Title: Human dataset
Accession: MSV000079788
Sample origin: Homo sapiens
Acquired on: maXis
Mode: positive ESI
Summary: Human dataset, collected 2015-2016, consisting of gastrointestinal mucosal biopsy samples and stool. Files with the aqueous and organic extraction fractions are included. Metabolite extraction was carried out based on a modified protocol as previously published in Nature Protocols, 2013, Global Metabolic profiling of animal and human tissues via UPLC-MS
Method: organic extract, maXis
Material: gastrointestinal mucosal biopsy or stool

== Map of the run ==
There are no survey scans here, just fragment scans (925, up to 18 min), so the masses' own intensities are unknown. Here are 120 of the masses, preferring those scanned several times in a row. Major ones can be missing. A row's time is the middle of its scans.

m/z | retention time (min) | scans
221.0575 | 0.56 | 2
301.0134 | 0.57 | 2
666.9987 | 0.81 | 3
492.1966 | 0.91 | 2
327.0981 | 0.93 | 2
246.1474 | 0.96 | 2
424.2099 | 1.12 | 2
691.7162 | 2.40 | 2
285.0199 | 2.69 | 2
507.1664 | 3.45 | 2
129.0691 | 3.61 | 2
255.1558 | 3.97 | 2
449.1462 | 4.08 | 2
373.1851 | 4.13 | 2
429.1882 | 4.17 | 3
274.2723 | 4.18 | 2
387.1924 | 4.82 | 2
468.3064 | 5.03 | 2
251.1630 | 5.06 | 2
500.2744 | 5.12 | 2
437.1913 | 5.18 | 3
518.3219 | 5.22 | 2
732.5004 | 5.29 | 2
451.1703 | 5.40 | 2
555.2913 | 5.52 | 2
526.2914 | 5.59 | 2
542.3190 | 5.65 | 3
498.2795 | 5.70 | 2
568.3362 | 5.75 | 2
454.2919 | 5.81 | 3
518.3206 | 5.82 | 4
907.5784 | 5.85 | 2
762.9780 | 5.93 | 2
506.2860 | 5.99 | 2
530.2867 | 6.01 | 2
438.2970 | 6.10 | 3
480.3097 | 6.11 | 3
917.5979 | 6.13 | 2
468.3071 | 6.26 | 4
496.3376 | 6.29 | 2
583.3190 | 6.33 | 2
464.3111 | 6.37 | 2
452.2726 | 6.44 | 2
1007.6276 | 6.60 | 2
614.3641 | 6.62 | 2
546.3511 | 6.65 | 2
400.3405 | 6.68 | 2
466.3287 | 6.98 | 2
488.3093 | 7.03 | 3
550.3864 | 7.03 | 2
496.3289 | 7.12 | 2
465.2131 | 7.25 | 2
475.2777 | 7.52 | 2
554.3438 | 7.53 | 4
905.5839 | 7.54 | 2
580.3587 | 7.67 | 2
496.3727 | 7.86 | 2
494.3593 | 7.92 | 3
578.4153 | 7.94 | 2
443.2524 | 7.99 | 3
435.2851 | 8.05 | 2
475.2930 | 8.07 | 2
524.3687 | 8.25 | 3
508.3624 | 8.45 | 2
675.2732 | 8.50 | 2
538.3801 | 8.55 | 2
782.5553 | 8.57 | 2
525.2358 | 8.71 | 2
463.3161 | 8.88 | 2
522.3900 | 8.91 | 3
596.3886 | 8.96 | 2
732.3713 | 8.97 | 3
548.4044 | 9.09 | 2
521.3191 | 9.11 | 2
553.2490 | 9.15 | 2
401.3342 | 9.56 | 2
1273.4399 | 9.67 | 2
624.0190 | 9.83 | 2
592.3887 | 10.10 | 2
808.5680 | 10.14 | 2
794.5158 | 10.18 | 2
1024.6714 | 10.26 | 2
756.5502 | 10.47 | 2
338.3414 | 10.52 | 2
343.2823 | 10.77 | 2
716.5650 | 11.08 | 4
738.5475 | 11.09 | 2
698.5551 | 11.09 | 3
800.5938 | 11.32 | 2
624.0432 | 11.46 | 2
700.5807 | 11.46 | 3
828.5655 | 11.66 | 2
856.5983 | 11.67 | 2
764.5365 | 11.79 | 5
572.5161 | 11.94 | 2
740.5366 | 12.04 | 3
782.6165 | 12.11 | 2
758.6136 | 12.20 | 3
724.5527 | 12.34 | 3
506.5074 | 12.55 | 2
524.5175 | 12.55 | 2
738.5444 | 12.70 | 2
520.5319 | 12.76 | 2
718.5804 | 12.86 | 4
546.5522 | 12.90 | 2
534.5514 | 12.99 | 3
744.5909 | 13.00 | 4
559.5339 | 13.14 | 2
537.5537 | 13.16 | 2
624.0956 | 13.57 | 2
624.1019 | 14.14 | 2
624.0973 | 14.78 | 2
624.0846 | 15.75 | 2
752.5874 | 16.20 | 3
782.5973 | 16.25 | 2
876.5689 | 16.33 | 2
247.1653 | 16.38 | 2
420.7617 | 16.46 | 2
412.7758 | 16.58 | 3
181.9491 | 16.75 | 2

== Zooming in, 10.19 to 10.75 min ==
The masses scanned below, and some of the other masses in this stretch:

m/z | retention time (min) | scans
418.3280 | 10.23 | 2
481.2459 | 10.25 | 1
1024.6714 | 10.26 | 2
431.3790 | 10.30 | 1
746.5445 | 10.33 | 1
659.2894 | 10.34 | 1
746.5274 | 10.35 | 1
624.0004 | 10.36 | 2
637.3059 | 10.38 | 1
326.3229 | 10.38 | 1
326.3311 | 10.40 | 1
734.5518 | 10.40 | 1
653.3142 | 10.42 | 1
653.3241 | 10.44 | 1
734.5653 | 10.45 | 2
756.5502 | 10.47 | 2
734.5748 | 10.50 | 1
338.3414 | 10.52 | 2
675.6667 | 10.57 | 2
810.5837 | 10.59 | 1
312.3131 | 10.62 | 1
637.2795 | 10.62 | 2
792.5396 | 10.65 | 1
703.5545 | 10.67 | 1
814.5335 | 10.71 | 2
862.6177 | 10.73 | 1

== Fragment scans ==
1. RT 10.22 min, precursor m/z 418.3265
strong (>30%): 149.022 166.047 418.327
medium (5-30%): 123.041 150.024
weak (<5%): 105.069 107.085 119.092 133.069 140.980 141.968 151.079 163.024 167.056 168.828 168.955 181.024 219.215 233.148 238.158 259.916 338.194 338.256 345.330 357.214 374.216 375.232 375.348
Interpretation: Ion formula probably C24H45NNaO3+. This ion alone may not settle the call.
Fragment ions: m/z 105.069 C8H9+ | m/z 107.085 C8H11+ | m/z 123.041 C5H8NaO2+ | m/z 166.047 C6H9NNaO3+ | m/z 233.148 C13H22NaO2+ | m/z 418.327 C24H45NNaO3+ precursor

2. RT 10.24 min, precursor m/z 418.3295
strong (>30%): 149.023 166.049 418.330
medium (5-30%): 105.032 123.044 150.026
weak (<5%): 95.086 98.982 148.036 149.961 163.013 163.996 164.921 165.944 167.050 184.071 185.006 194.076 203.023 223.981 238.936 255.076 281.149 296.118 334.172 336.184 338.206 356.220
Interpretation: Ion formula probably C24H45NNaO3+. This ion alone may not settle the call.

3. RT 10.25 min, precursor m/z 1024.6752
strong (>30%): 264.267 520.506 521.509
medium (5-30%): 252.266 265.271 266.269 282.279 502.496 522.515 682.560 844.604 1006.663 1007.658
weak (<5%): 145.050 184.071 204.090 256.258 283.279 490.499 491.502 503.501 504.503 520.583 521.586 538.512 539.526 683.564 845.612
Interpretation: [M+H]+ of C52H97NO18; a weak lead is iGb3Cer d18:1/16:0, CCCCCCCCCCCCCC=CC(O)C(COC1OC(CO)C(OC2OC(CO)C(O)C(OC3OC(CO)C(O)C(O)C3O)C2O)C(O)C1O)NC(=O)CCCCCCCCCCCCCCC or something close to it. Some main peaks are unassigned, so the spectrum may be mixed.

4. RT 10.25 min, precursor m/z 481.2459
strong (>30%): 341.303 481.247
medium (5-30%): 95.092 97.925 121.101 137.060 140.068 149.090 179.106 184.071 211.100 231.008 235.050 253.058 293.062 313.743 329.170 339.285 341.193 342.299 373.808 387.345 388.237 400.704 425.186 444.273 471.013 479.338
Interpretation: Low-mass fragments fit 149.090 C5H13N2O3+, 121.101 C9H13+.

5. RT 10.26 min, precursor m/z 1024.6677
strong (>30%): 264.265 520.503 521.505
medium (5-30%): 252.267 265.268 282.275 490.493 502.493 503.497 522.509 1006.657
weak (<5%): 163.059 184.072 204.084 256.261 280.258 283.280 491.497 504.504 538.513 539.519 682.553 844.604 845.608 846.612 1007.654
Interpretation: Ion C52H98NO18+, likely [M+H]+ of C52H97NO18; structure open. Class: Sphingolipids.
Fragment ions: m/z 252.267 C17H34N+ | m/z 264.265 C18H34N+ | m/z 282.275 C18H36NO+ | m/z 490.493 C33H64NO+ | m/z 502.493 C34H64NO+ | m/z 844.604 C46H86NO12+ | m/z 1006.657 C52H96NO17+ (H2O lost) | m/z 1007.654 C52H95O18+ (NH3 lost)
Structure candidates for C52H97NO18 [M+H]+, most likely first: CCCCCCCCCCCCCC=CC(O)C(COC1OC(CO)C(OC2OC(CO)C(OC3OC(CO)C(O)C(O)C3O)C(O)C2O)C(O)C1O)NC(=O)CCCCCCCCCCCCCCC, p=0.14 | iGb3Cer d18:1/16:0, CCCCCCCCCCCCCC=CC(O)C(COC1OC(CO)C(OC2OC(CO)C(O)C(OC3OC(CO)C(O)C(O)C3O)C2O)C(O)C1O)NC(=O)CCCCCCCCCCCCCCC, p=0.05 | other, p=0.81

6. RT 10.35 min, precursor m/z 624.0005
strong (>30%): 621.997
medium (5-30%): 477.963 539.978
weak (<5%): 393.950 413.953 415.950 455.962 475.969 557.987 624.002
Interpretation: Likely inorganic or metal-containing ion.

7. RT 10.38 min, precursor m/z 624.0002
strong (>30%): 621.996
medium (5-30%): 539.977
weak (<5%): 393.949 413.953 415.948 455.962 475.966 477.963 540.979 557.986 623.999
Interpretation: Likely inorganic or metal-containing ion.

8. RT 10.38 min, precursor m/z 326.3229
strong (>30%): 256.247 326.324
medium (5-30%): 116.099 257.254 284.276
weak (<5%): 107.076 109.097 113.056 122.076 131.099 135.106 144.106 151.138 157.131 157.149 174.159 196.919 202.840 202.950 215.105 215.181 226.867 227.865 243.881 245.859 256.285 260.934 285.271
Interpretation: Neutral losses: C3H6 to 284.276.

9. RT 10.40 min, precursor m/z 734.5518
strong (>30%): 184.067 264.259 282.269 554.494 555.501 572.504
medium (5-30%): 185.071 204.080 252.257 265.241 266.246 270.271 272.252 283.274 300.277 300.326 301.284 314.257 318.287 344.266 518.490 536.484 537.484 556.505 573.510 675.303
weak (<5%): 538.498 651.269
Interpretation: Ion formula probably C43H77NO6P+. A better scan would help confirm this.
Fragment ions: m/z 204.080 C15H10N+ | m/z 300.326 C19H42NO+ | m/z 518.490 C34H64NO2+ | m/z 536.484 C37H62NO+ | m/z 538.498 C37H64NO+ | m/z 572.504 C37H66NO3+

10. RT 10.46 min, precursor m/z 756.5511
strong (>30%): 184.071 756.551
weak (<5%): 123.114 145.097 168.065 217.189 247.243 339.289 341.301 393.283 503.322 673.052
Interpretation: Lipid: PC 34:3 (C42H78NO8P, [M+H]+).
Fragment ions: m/z 184.071 C5H15NO4P+ | m/z 756.551 C42H79NO8P+ precursor

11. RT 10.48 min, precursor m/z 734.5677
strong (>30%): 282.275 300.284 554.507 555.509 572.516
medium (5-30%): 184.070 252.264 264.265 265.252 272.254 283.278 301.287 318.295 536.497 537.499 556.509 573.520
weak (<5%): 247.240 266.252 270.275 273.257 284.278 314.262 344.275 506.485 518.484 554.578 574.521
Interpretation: Ion C40H80NO10+, likely [M+H]+ of C40H79NO10; structure open. A better scan would help confirm this.
Fragment ions: m/z 264.265 C18H34N+ | m/z 265.252 C18H33O+ | m/z 282.275 C18H36NO+ | m/z 536.497 C34H66NO3+ | m/z 554.507 C34H68NO4+ | m/z 556.509 C37H66NO2+ | m/z 572.516 C34H70NO5+

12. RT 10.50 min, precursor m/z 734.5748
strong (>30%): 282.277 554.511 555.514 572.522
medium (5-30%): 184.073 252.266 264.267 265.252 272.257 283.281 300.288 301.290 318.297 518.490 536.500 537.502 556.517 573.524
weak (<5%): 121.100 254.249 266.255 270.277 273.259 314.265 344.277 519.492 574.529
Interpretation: Ion C40H80NO10+, likely [M+H]+ of C40H79NO10; structure open.
Fragment ions: m/z 252.266 C17H34N+ | m/z 264.267 C18H34N+ | m/z 265.252 C18H33O+ | m/z 272.257 C16H34NO2+ | m/z 282.277 C18H36NO+ | m/z 300.288 C18H38NO2+ | m/z 318.297 C18H40NO3+ | m/z 536.500 C34H66NO3+ | m/z 554.511 C34H68NO4+ | m/z 572.522 C34H70NO5+

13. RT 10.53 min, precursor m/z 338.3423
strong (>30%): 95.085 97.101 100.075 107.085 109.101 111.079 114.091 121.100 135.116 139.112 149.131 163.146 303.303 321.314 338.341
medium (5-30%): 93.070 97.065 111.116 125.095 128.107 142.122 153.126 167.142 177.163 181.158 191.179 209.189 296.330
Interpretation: Ion formula probably C22H44NO+.
Fragment ions: m/z 93.070 C7H9+ | m/z 95.085 C7H11+ | m/z 97.065 C6H9O+ | m/z 97.101 C7H13+ | m/z 100.075 C5H10NO+ | m/z 107.085 C8H11+ | m/z 109.101 C8H13+ | m/z 111.079 C7H11O+ | m/z 111.116 C8H15+ | m/z 114.091 C6H12NO+ | m/z 121.100 C9H13+ | m/z 125.095 C8H13O+ | m/z 128.107 C7H14NO+ | m/z 135.116 C10H15+ | m/z 139.112 C9H15O+ | m/z 142.122 C8H16NO+ | m/z 149.131 C11H17+ | m/z 153.126 C10H17O+ | m/z 163.146 C12H19+ | m/z 167.142 C11H19O+ | m/z 177.163 C13H21+ | m/z 181.158 C12H21O+ | m/z 209.189 C14H25O+ | m/z 296.330 C20H42N+ (C2H2O lost) | m/z 303.303 C22H39+ (H2O + NH3 lost) | m/z 321.314 C22H41O+ (NH3 lost) | m/z 338.341 C22H44NO+ precursor

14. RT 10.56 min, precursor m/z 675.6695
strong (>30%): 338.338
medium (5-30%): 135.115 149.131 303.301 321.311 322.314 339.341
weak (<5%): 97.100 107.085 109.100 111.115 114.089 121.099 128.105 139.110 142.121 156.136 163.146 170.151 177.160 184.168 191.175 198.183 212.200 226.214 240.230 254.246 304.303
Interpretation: Composition C44H87N2O2+; not identified further. Class: Fatty Acyls.
Fragment ions: m/z 109.100 C8H13+ | m/z 114.089 C6H12NO+ | m/z 135.115 C10H15+ | m/z 142.121 C8H16NO+ | m/z 149.131 C11H17+ | m/z 177.160 C8H21N2O2+ | m/z 212.200 C13H26NO+ | m/z 240.230 C15H30NO+ | m/z 321.311 C22H41O+ | m/z 338.338 C22H44NO+

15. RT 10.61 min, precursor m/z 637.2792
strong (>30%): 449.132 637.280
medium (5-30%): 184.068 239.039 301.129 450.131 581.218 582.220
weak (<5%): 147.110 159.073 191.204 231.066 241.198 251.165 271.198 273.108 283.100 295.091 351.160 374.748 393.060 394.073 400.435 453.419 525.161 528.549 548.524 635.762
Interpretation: Neutral losses: C4H8 to 581.218.

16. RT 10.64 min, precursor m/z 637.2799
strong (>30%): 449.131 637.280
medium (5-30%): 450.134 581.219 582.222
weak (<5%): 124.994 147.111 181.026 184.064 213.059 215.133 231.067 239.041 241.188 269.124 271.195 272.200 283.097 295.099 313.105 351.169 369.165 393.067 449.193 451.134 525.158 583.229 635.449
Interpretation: Neutral losses: C4H8 to 581.219. Low-mass fragments fit 147.111 C6H15N2O2+.

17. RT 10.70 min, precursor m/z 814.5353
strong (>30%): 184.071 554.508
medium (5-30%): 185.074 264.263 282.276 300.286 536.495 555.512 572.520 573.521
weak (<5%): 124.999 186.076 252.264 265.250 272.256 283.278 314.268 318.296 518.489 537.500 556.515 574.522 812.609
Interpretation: Composition C40H81NO13P+; not identified further. Class: Sphingolipids.
Fragment ions: m/z 184.071 C5H15NO4P+ | m/z 272.256 C16H34NO2+ | m/z 282.276 C18H36NO+ | m/z 300.286 C18H38NO2+ | m/z 572.520 C34H70NO5+ | m/z 573.521 C38H69O3+

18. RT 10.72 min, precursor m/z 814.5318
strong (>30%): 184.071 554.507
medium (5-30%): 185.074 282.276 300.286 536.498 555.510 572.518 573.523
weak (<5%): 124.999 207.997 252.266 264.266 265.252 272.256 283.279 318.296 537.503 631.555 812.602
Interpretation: Composition C40H81NO13P+; not identified further. Class: Sphingolipids.
Fragment ions: m/z 124.999 C2H6O4P+ | m/z 184.071 C5H15NO4P+ | m/z 264.266 C18H34N+ | m/z 282.276 C18H36NO+ | m/z 300.286 C18H38NO2+ | m/z 536.498 C34H66NO3+ | m/z 573.523 C38H69O3+

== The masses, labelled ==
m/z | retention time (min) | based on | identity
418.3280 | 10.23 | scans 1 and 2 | tentatively C24H45NNaO3+
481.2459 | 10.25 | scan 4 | not assigned
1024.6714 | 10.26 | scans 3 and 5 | tentatively iGb3Cer d18:1/16:0 or an isomer, C52H97NO18 [M+H]+ (the spectrum may be mixed)
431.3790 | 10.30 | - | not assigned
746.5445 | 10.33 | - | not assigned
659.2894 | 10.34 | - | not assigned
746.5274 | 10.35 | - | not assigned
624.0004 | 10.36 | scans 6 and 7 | probably an inorganic or metal-containing ion
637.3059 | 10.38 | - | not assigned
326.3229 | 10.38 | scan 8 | not assigned
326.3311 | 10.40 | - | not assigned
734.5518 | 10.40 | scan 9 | tentatively C43H77NO6P+
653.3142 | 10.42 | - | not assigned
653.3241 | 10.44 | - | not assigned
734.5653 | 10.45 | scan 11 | probably C40H79NO10 [M+H]+
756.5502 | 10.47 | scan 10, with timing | PC 34:3, C42H78NO8P [M+H]+, though it may just be [M+Na]+ of the molecule that gives 734.5653 (C40H79NO10)
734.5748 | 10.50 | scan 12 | probably C40H79NO10 [M+H]+
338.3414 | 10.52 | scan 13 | tentatively C22H44NO+
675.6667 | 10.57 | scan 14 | C44H87N2O2+
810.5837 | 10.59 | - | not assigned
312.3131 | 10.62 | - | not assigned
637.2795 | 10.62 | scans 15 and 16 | not assigned
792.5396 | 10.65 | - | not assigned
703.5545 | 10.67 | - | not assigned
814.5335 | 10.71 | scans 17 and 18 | C40H81NO13P+
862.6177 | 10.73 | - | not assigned